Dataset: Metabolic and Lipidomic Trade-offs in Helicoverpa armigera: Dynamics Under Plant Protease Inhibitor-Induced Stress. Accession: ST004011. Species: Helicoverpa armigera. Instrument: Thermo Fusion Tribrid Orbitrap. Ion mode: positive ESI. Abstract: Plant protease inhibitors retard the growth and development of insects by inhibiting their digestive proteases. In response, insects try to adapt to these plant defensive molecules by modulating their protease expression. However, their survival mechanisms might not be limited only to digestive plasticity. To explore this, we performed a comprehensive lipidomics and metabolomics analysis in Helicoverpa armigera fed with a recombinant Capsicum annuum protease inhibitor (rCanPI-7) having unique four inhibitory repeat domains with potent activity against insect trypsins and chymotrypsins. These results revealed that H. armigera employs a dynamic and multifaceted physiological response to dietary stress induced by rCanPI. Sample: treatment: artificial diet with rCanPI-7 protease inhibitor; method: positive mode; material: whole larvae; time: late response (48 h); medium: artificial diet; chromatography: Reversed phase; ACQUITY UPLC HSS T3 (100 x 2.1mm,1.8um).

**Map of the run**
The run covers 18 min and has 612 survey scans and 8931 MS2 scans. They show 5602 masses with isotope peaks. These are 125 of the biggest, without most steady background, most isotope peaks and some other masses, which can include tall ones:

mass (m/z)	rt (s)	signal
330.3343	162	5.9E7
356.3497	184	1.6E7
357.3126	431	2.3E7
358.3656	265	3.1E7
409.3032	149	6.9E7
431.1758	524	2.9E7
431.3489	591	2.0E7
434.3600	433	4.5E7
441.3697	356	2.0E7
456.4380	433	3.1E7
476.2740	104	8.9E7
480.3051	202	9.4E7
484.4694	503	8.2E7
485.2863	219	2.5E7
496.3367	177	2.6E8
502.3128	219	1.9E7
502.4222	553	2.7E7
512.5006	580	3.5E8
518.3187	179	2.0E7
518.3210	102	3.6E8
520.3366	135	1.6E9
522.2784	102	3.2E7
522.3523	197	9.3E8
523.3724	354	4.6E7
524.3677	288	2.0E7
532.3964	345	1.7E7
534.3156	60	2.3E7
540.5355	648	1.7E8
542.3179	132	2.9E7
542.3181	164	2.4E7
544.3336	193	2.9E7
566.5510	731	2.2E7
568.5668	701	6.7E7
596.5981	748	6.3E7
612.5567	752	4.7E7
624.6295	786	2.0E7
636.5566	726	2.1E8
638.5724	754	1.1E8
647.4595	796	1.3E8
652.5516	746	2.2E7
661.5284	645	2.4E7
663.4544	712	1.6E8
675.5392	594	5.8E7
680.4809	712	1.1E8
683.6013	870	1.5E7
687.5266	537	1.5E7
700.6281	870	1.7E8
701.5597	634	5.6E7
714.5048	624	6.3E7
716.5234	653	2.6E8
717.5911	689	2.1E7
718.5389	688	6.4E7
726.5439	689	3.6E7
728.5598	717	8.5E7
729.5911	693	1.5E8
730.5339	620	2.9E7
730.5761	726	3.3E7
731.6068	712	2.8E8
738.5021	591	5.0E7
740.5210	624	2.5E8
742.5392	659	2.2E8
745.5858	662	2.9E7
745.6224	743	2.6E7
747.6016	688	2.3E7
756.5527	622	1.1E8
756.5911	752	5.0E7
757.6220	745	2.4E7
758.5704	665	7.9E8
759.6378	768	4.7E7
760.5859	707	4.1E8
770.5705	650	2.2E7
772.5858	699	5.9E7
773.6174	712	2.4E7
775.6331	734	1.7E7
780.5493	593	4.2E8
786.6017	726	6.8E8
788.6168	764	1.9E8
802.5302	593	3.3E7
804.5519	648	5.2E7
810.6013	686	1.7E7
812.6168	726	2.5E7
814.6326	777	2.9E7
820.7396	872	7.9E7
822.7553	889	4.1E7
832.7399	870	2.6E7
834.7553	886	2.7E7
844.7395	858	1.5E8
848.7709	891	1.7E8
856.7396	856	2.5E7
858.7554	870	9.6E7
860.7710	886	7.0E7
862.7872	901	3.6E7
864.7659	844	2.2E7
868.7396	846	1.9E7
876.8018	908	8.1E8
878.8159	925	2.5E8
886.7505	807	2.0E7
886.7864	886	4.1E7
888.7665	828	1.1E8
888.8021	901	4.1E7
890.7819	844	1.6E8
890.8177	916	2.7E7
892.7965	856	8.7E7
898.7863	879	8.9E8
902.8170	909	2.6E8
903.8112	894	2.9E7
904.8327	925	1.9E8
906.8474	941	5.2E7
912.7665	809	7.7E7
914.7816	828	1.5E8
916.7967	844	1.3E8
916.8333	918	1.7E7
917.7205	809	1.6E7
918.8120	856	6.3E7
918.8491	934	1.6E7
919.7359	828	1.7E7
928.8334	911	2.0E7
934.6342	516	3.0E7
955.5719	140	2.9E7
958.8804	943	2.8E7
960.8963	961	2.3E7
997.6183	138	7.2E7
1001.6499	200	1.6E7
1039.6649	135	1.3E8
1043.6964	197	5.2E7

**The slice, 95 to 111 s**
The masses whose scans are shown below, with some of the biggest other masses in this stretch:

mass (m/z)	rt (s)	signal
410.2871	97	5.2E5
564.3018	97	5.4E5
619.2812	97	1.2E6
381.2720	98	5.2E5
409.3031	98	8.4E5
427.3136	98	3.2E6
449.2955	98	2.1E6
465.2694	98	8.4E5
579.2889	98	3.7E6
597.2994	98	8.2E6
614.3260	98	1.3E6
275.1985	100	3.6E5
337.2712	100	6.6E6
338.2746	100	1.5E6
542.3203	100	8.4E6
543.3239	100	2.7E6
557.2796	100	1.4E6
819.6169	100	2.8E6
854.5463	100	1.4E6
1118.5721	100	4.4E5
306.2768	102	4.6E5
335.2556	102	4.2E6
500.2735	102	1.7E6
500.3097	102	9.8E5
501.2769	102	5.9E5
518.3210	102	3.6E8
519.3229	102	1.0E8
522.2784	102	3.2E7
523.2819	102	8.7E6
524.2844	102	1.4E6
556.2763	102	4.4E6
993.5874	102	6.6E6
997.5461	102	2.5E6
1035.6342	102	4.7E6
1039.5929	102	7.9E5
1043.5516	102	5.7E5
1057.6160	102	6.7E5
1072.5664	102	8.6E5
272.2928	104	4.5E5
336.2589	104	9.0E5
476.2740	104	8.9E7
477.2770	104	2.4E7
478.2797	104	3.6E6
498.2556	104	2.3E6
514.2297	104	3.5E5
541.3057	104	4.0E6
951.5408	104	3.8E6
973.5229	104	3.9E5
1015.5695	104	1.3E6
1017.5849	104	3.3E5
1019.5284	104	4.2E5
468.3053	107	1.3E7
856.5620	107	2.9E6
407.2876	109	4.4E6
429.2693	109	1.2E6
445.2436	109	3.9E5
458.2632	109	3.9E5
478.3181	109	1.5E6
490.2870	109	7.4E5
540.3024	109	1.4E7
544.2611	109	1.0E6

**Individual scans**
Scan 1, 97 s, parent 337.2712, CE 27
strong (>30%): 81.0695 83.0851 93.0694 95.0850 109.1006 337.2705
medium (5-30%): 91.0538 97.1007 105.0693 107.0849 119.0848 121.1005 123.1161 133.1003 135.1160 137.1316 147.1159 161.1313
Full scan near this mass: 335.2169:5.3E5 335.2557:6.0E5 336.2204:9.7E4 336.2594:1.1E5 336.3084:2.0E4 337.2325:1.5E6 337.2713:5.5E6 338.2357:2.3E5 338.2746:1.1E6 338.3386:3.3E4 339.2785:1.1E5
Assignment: A weak lead: MG 18:2, C21H38O4, [M+H-H2O]+. (p = 0.50).
Peaks: m/z 337.2705 precursor; m/z 161.1313 C12H17+ loss of C9H20O3; m/z 147.1159 C11H15+ loss of C10H22O3; m/z 137.1316 C10H17+; m/z 135.1160 C10H15+; m/z 133.1003 C10H13+; m/z 123.1161 C9H15+; m/z 121.1005 C9H13+; m/z 119.0848 C9H11+; m/z 109.1006 C8H13+; m/z 107.0849 C8H11+; m/z 105.0693 C8H9+; m/z 97.1007 C7H13+; m/z 95.0850 C7H11+; m/z 93.0694 C7H9+; m/z 91.0538 C7H7+; m/z 83.0851 C6H11+; m/z 81.0695 C6H9+

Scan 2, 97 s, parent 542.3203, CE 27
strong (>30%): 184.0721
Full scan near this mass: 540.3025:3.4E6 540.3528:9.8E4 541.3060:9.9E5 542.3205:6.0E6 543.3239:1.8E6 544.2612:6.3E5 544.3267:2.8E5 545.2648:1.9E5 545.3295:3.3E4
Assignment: Ion C28H49NO7P+, likely [M+H]+ of C28H48NO7P; structure open. (p = 0.91). Class: Glycerophospholipids. This scan alone may not settle the call.
Peaks: m/z 184.0721 C5H15NO4P+

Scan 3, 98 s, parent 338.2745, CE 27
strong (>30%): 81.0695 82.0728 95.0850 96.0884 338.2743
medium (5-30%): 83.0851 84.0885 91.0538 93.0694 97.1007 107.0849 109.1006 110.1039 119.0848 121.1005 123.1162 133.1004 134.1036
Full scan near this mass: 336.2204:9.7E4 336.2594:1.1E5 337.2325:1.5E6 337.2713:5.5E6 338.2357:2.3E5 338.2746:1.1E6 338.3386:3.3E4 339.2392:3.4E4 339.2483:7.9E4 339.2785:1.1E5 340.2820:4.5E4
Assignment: Probably MG 18:2, C21H38O4, as [M+H-H2O]+. What was isolated is the M+1 isotope of that ion. (p = 0.73)

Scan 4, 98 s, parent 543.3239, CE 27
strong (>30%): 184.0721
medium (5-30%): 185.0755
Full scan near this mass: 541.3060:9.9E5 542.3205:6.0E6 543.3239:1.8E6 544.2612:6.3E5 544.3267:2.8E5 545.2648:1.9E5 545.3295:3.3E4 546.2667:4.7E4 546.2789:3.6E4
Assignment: A weak lead: LPC 20:5 or its isomer PC O-20:5, C28H48NO7P, [M+H]+. What was isolated is the M+1 isotope of that ion. (p = 0.60)

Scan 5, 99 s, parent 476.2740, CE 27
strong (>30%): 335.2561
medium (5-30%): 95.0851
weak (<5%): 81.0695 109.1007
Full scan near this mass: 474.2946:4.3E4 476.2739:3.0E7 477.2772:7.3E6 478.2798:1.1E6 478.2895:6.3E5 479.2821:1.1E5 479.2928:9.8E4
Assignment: The ion is C23H43NO7P+. (p = 0.97).
Peaks: m/z 335.2561 C21H35O3+ loss of C2H8NO4P; m/z 95.0851 C7H11+; m/z 81.0695 C6H9+

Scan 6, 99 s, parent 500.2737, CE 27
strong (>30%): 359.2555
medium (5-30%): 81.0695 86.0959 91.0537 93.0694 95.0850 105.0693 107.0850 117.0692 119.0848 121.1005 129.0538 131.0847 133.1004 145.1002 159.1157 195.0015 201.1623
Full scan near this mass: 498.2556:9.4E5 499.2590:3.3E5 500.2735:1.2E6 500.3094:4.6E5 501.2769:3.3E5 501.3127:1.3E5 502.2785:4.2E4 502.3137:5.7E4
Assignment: A weak lead: LPE 20:5, C25H42NO7P, [M+H]+. This scan alone may not settle the call. (p = 0.65).
Peaks: m/z 359.2555 C23H35O3+ loss of C2H8NO4P; m/z 201.1623 C15H21+; m/z 159.1157 C12H15+; m/z 145.1002 C11H13+; m/z 133.1004 C10H13+; m/z 131.0847 C10H11+; m/z 129.0538 C6H9O3+; m/z 121.1005 C9H13+; m/z 119.0848 C9H11+; m/z 117.0692 C9H9+; m/z 107.0850 C8H11+; m/z 105.0693 C8H9+; m/z 95.0850 C7H11+; m/z 93.0694 C7H9+; m/z 91.0537 C7H7+; m/z 86.0959 C5H12N+; m/z 81.0695 C6H9+

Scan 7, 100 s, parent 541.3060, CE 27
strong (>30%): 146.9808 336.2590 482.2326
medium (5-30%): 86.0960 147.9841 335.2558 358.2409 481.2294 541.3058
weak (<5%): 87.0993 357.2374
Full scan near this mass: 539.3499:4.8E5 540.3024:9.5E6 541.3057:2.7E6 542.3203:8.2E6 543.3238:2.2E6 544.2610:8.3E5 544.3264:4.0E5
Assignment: Ion formula probably C27H46N2O7P+. This ion alone may not settle the call.

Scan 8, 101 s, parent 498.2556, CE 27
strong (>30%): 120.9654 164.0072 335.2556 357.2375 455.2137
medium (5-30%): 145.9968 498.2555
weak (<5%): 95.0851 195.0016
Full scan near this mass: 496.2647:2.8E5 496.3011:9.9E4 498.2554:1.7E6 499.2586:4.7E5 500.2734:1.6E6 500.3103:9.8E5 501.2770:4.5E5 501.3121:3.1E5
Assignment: Comes out with scan 5, and the two masses fit one molecule, C23H42NO7P, as [M+H]+ there and [M+Na]+ here. So this ion is probably C23H42NNaO7P+.
Peaks: m/z 498.2555 precursor; m/z 455.2137 C21H37NaO7P+ loss of C2H5N; m/z 357.2375 C21H34NaO3+ loss of C2H8NO4P; m/z 195.0016 C3H9NaO6P+; m/z 164.0072 C2H8NNaO4P+; m/z 145.9968 C2H6NNaO3P+

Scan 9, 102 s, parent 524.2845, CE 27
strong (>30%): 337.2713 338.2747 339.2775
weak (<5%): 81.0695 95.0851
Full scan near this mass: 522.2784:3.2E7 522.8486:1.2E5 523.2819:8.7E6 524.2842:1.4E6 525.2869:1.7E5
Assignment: Tentative formulas, best first: C25H43NNaO9+ 0.09. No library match.

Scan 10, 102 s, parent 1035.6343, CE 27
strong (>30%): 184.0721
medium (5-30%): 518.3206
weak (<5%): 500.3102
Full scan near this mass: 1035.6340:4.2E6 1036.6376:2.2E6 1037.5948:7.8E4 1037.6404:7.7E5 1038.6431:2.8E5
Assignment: Probably LPC 18:3, C26H48NO7P, as [2M+H]+. This ion alone may not settle the call. (p = 0.77).
Peaks: m/z 184.0721 C5H15NO4P+

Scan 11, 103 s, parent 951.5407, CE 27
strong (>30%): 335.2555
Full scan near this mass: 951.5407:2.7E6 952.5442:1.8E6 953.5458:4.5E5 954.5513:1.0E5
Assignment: Elutes with scan 8, and together they fit one molecule, C23H42NO7P, as [M+Na]+ there and [2M+H]+ here. Probably LPE 18:3, C23H42NO7P, as [2M+H]+. This ion alone may not settle the call. (p = 0.87)

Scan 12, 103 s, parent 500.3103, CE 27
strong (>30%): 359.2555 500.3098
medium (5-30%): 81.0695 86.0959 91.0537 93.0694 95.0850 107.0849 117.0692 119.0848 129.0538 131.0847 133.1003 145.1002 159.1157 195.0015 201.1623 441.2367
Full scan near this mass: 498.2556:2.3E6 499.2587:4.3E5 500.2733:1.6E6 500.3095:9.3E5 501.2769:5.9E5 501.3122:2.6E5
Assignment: Fragments with one fitting formula: 95.0850 C7H11+, 86.0959 C5H12N+. No formula scored well. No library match. The spectrum may be mixed.

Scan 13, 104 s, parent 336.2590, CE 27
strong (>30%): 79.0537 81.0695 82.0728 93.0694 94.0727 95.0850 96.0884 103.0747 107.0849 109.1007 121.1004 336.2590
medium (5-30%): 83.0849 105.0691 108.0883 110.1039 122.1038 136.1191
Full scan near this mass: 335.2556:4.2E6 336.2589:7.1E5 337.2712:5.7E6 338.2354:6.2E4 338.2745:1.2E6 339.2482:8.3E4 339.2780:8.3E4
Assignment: Ion formula probably C21H35O3+. What was isolated is the M+1 isotope of that ion. (p = 0.62)

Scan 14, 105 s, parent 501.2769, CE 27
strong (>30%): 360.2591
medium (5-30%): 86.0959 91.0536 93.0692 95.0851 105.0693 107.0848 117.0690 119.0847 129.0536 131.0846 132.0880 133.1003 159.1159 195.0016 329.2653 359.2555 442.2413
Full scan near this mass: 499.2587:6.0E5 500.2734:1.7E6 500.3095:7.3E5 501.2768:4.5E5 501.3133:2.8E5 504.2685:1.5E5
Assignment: A weak lead: LPE 20:5, C25H42NO7P, [M+H]+. What was isolated is the M+1 isotope of that ion. (p = 0.53)

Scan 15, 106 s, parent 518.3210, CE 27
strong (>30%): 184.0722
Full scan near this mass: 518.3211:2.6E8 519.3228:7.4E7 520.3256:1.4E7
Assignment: Elutes with scan 10, and together they fit one molecule, C26H48NO7P, as [2M+H]+ there and [M+H]+ here. Probably LPC 18:3, C26H48NO7P, as [M+H]+. This ion alone may not settle the call. (p = 0.71).
Peaks: m/z 184.0722 C5H15NO4P+

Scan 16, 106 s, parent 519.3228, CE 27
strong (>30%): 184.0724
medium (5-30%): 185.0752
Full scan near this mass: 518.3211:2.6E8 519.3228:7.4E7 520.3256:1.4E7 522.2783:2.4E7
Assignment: A weak lead: LPC 18:3, C26H48NO7P, [M+H]+. What was isolated is the M+1 isotope of that ion. (p = 0.58)

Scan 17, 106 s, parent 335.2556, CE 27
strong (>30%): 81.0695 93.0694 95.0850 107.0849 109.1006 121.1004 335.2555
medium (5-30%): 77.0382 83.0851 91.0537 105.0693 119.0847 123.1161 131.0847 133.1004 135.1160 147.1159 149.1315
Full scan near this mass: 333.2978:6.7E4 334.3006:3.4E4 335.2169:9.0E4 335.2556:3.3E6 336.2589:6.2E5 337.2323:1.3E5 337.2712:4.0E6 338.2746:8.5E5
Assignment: Elutes with scan 11, whose fragments include this mass, so it may be a piece formed before the scan. Without that clue: A weak lead: MG 18:3, C21H36O4, [M+H-H2O]+. (p = 0.69).
Peaks: m/z 335.2555 precursor; m/z 149.1315 C11H17+ loss of C10H18O3; m/z 147.1159 C11H15+ loss of C10H20O3; m/z 135.1160 C10H15+; m/z 133.1004 C10H13+; m/z 131.0847 C10H11+; m/z 123.1161 C9H15+; m/z 121.1004 C9H13+; m/z 119.0847 C9H11+; m/z 109.1006 C8H13+; m/z 107.0849 C8H11+; m/z 105.0693 C8H9+; m/z 95.0850 C7H11+; m/z 93.0694 C7H9+; m/z 91.0537 C7H7+; m/z 83.0851 C6H11+; m/z 81.0695 C6H9+; m/z 77.0382 C6H5+

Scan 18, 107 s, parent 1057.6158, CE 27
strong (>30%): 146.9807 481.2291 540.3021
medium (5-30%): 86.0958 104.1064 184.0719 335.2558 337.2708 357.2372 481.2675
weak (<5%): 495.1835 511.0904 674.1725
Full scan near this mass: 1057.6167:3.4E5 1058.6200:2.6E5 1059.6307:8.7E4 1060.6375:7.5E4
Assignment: Elutes with scan 10, and together they fit one molecule, C26H48NO7P, as [2M+H]+ there and [2M+Na]+ here. A weak lead: LPC 18:3, C26H48NO7P, [2M+Na]+. This ion alone may not settle the call. (p = 0.64).
Peaks: m/z 104.1064 C5H14NO+; m/z 86.0958 C5H12N+

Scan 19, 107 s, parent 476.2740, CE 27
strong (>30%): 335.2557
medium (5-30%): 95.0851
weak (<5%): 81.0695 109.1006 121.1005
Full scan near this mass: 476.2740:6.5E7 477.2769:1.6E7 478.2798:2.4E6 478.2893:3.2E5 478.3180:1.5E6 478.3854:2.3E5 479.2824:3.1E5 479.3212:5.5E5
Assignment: Appears at about the same time as scan 11, and together they fit one molecule, C23H42NO7P, as [2M+H]+ there and [M+H]+ here. That would make the ion C23H43NO7P+.
Peaks: m/z 335.2557 C21H35O3+ loss of C2H8NO4P; m/z 95.0851 C7H11+; m/z 81.0695 C6H9+

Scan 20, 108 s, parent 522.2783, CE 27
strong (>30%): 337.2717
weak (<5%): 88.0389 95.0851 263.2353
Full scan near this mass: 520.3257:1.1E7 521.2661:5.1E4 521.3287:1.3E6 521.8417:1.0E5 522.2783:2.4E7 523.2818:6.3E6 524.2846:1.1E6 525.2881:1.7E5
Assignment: Tentative formulas, best first: C24H45NO9P+ 0.16. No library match.

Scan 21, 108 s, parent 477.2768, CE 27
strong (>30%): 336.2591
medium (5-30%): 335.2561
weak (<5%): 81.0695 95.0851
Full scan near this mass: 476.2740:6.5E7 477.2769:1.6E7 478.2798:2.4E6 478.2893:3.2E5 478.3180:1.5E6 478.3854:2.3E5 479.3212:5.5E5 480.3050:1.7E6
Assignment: Ion formula probably C23H43NO7P+. What was isolated is the M+1 isotope of that ion. (p = 0.77)

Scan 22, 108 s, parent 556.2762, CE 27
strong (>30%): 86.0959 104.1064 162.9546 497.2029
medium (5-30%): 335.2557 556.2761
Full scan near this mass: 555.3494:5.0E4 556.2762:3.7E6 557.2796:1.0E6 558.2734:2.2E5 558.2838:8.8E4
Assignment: Probably LPC 18:3, C26H48NO7P, as [M+K]+. This ion alone may not settle the call. (p = 0.78).
Peaks: m/z 556.2761 precursor; m/z 497.2029 C23H39KO7P+ loss of C3H9N; m/z 335.2557 C21H35O3+; m/z 162.9546 C2H5KO4P+; m/z 104.1064 C5H14NO+; m/z 86.0959 C5H12N+

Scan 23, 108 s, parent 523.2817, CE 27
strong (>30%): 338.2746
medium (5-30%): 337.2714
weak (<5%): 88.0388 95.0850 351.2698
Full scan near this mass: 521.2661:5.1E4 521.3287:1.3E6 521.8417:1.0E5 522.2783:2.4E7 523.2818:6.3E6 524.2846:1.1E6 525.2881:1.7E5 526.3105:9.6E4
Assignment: Ion formula probably C26H45NaO7P+. This ion alone may not settle the call. (p = 0.82)

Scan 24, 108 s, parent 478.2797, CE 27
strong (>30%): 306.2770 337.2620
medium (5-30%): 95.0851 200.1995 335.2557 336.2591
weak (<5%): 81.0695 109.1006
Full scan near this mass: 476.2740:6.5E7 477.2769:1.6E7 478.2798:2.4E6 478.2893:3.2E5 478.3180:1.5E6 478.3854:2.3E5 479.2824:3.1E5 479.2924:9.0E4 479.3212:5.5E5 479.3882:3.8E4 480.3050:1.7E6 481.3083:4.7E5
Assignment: Mass differences fit C2H8NO4P to 337.2620. Fragments with one fitting formula: 95.0851 C7H11+. No formula scored well. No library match.

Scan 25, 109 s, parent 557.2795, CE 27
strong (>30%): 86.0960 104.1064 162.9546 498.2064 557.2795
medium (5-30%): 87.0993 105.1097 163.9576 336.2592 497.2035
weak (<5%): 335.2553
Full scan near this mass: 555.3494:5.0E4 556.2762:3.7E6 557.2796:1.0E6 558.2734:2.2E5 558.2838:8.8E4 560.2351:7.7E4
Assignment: Ion formula probably C26H48KNO7P+. What was isolated is the M+1 isotope of that ion. (p = 0.52)

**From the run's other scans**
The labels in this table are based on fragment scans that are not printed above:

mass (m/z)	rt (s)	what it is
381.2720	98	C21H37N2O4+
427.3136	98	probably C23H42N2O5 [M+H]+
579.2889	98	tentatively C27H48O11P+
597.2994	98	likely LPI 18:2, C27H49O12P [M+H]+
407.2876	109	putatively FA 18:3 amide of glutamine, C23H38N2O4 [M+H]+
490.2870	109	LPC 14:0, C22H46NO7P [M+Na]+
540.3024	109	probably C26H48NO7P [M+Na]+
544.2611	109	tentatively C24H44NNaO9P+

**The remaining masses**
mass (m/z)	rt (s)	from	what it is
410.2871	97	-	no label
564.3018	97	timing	probably [M+Na]+ of the molecule that gives 542.3203 (C28H48NO7P)
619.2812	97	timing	probably [M+Na]+ of the molecule that gives 597.2994 (likely LPI 18:2)
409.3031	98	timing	probably [M+H-H2O]+ of the molecule that gives 427.3136 (C23H42N2O5)
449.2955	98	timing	probably [M+Na]+ of the molecule that gives 427.3136 (C23H42N2O5)
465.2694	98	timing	probably [M+K]+ of the molecule that gives 427.3136 (C23H42N2O5)
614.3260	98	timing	probably [M+NH4]+ of the molecule that gives 597.2994 (likely LPI 18:2)
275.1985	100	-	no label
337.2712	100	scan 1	tentatively MG 18:2, C21H38O4 [M+H-H2O]+
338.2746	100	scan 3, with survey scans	probably an isotope peak of 337.2712
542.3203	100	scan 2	probably C28H48NO7P [M+H]+
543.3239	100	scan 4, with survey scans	probably an isotope peak of 542.3203
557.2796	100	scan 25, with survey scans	probably an isotope peak of 556.2763
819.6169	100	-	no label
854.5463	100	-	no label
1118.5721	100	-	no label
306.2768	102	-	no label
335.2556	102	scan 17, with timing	tentatively MG 18:3, C21H36O4 [M+H-H2O]+, though it may just be an in-source fragment of the molecule that gives 951.5408 (likely LPE 18:3)
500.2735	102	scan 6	tentatively LPE 20:5, C25H42NO7P [M+H]+
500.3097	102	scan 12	no label
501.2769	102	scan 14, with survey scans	probably an isotope peak of 500.2735
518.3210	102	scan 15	likely LPC 18:3, C26H48NO7P [M+H]+
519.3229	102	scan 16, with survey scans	probably an isotope peak of 518.3210
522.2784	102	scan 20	no label
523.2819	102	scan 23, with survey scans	probably an isotope peak of 522.2784, and not the ion that its scan alone suggests
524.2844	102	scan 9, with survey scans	probably an isotope peak of 522.2784
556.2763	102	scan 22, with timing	probably [M+K]+ of the molecule that gives 518.3210 (likely LPC 18:3)
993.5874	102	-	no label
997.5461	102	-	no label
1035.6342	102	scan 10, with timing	probably [2M+H]+ of the molecule that gives 518.3210 (likely LPC 18:3)
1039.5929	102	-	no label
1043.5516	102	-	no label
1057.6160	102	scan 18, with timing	probably [2M+Na]+ of the molecule that gives 518.3210 (likely LPC 18:3)
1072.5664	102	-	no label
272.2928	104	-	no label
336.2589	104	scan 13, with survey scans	probably an isotope peak of 335.2556
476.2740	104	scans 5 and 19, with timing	probably [M+H]+ of the molecule that gives 951.5408 (likely LPE 18:3)
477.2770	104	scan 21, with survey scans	probably an isotope peak of 476.2740
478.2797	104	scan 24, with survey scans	probably an isotope peak of 476.2740
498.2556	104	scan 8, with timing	probably [M+Na]+ of the molecule that gives 951.5408 (likely LPE 18:3)
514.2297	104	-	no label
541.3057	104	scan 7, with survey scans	probably an isotope peak of 540.3024, and not the ion that its scan alone suggests
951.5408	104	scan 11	likely LPE 18:3, C23H42NO7P [2M+H]+
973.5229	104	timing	probably [2M+Na]+ of the molecule that gives 951.5408 (likely LPE 18:3)
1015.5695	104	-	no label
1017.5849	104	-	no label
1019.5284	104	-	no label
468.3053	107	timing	probably [M+H]+ of the molecule that gives 490.2870 (LPC 14:0)
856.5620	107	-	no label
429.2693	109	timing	probably [M+Na]+ of the molecule that gives 407.2876 (putatively FA 18:3 amide of glutamine)
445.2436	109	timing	probably [M+K]+ of the molecule that gives 407.2876 (putatively FA 18:3 amide of glutamine)
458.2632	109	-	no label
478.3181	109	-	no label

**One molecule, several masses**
- At 98 s, 3 masses probably come from one molecule, likely LPI 18:2 (C27H49O12P): 597.2994 [M+H]+, 619.2812 [M+Na]+ and 614.3260 [M+NH4]+.
- At 98 s, 4 masses probably come from one molecule, C23H42N2O5: 427.3136 [M+H]+, 449.2955 [M+Na]+, 465.2694 [M+K]+ and 409.3031 [M+H-H2O]+.
- At 100 s, 2 masses probably come from one molecule, C28H48NO7P: 542.3203 [M+H]+ and 564.3018 [M+Na]+.
- At 102 s, 4 masses probably come from one molecule, likely LPC 18:3 (C26H48NO7P): 518.3210 [M+H]+, 556.2763 [M+K]+, 1035.6342 [2M+H]+ and 1057.6160 [2M+Na]+.
- At 104 s, 4 masses probably come from one molecule, likely LPE 18:3 (C23H42NO7P): 951.5408 [2M+H]+, 476.2740 [M+H]+, 498.2556 [M+Na]+ and 973.5229 [2M+Na]+.
- At 109 s, 3 masses probably come from one molecule, putatively FA 18:3 amide of glutamine (C23H38N2O4): 407.2876 [M+H]+, 429.2693 [M+Na]+ and 445.2436 [M+K]+.
- At 109 s, 2 masses probably come from one molecule, LPC 14:0 (C22H46NO7P): 490.2870 [M+Na]+ and 468.3053 [M+H]+.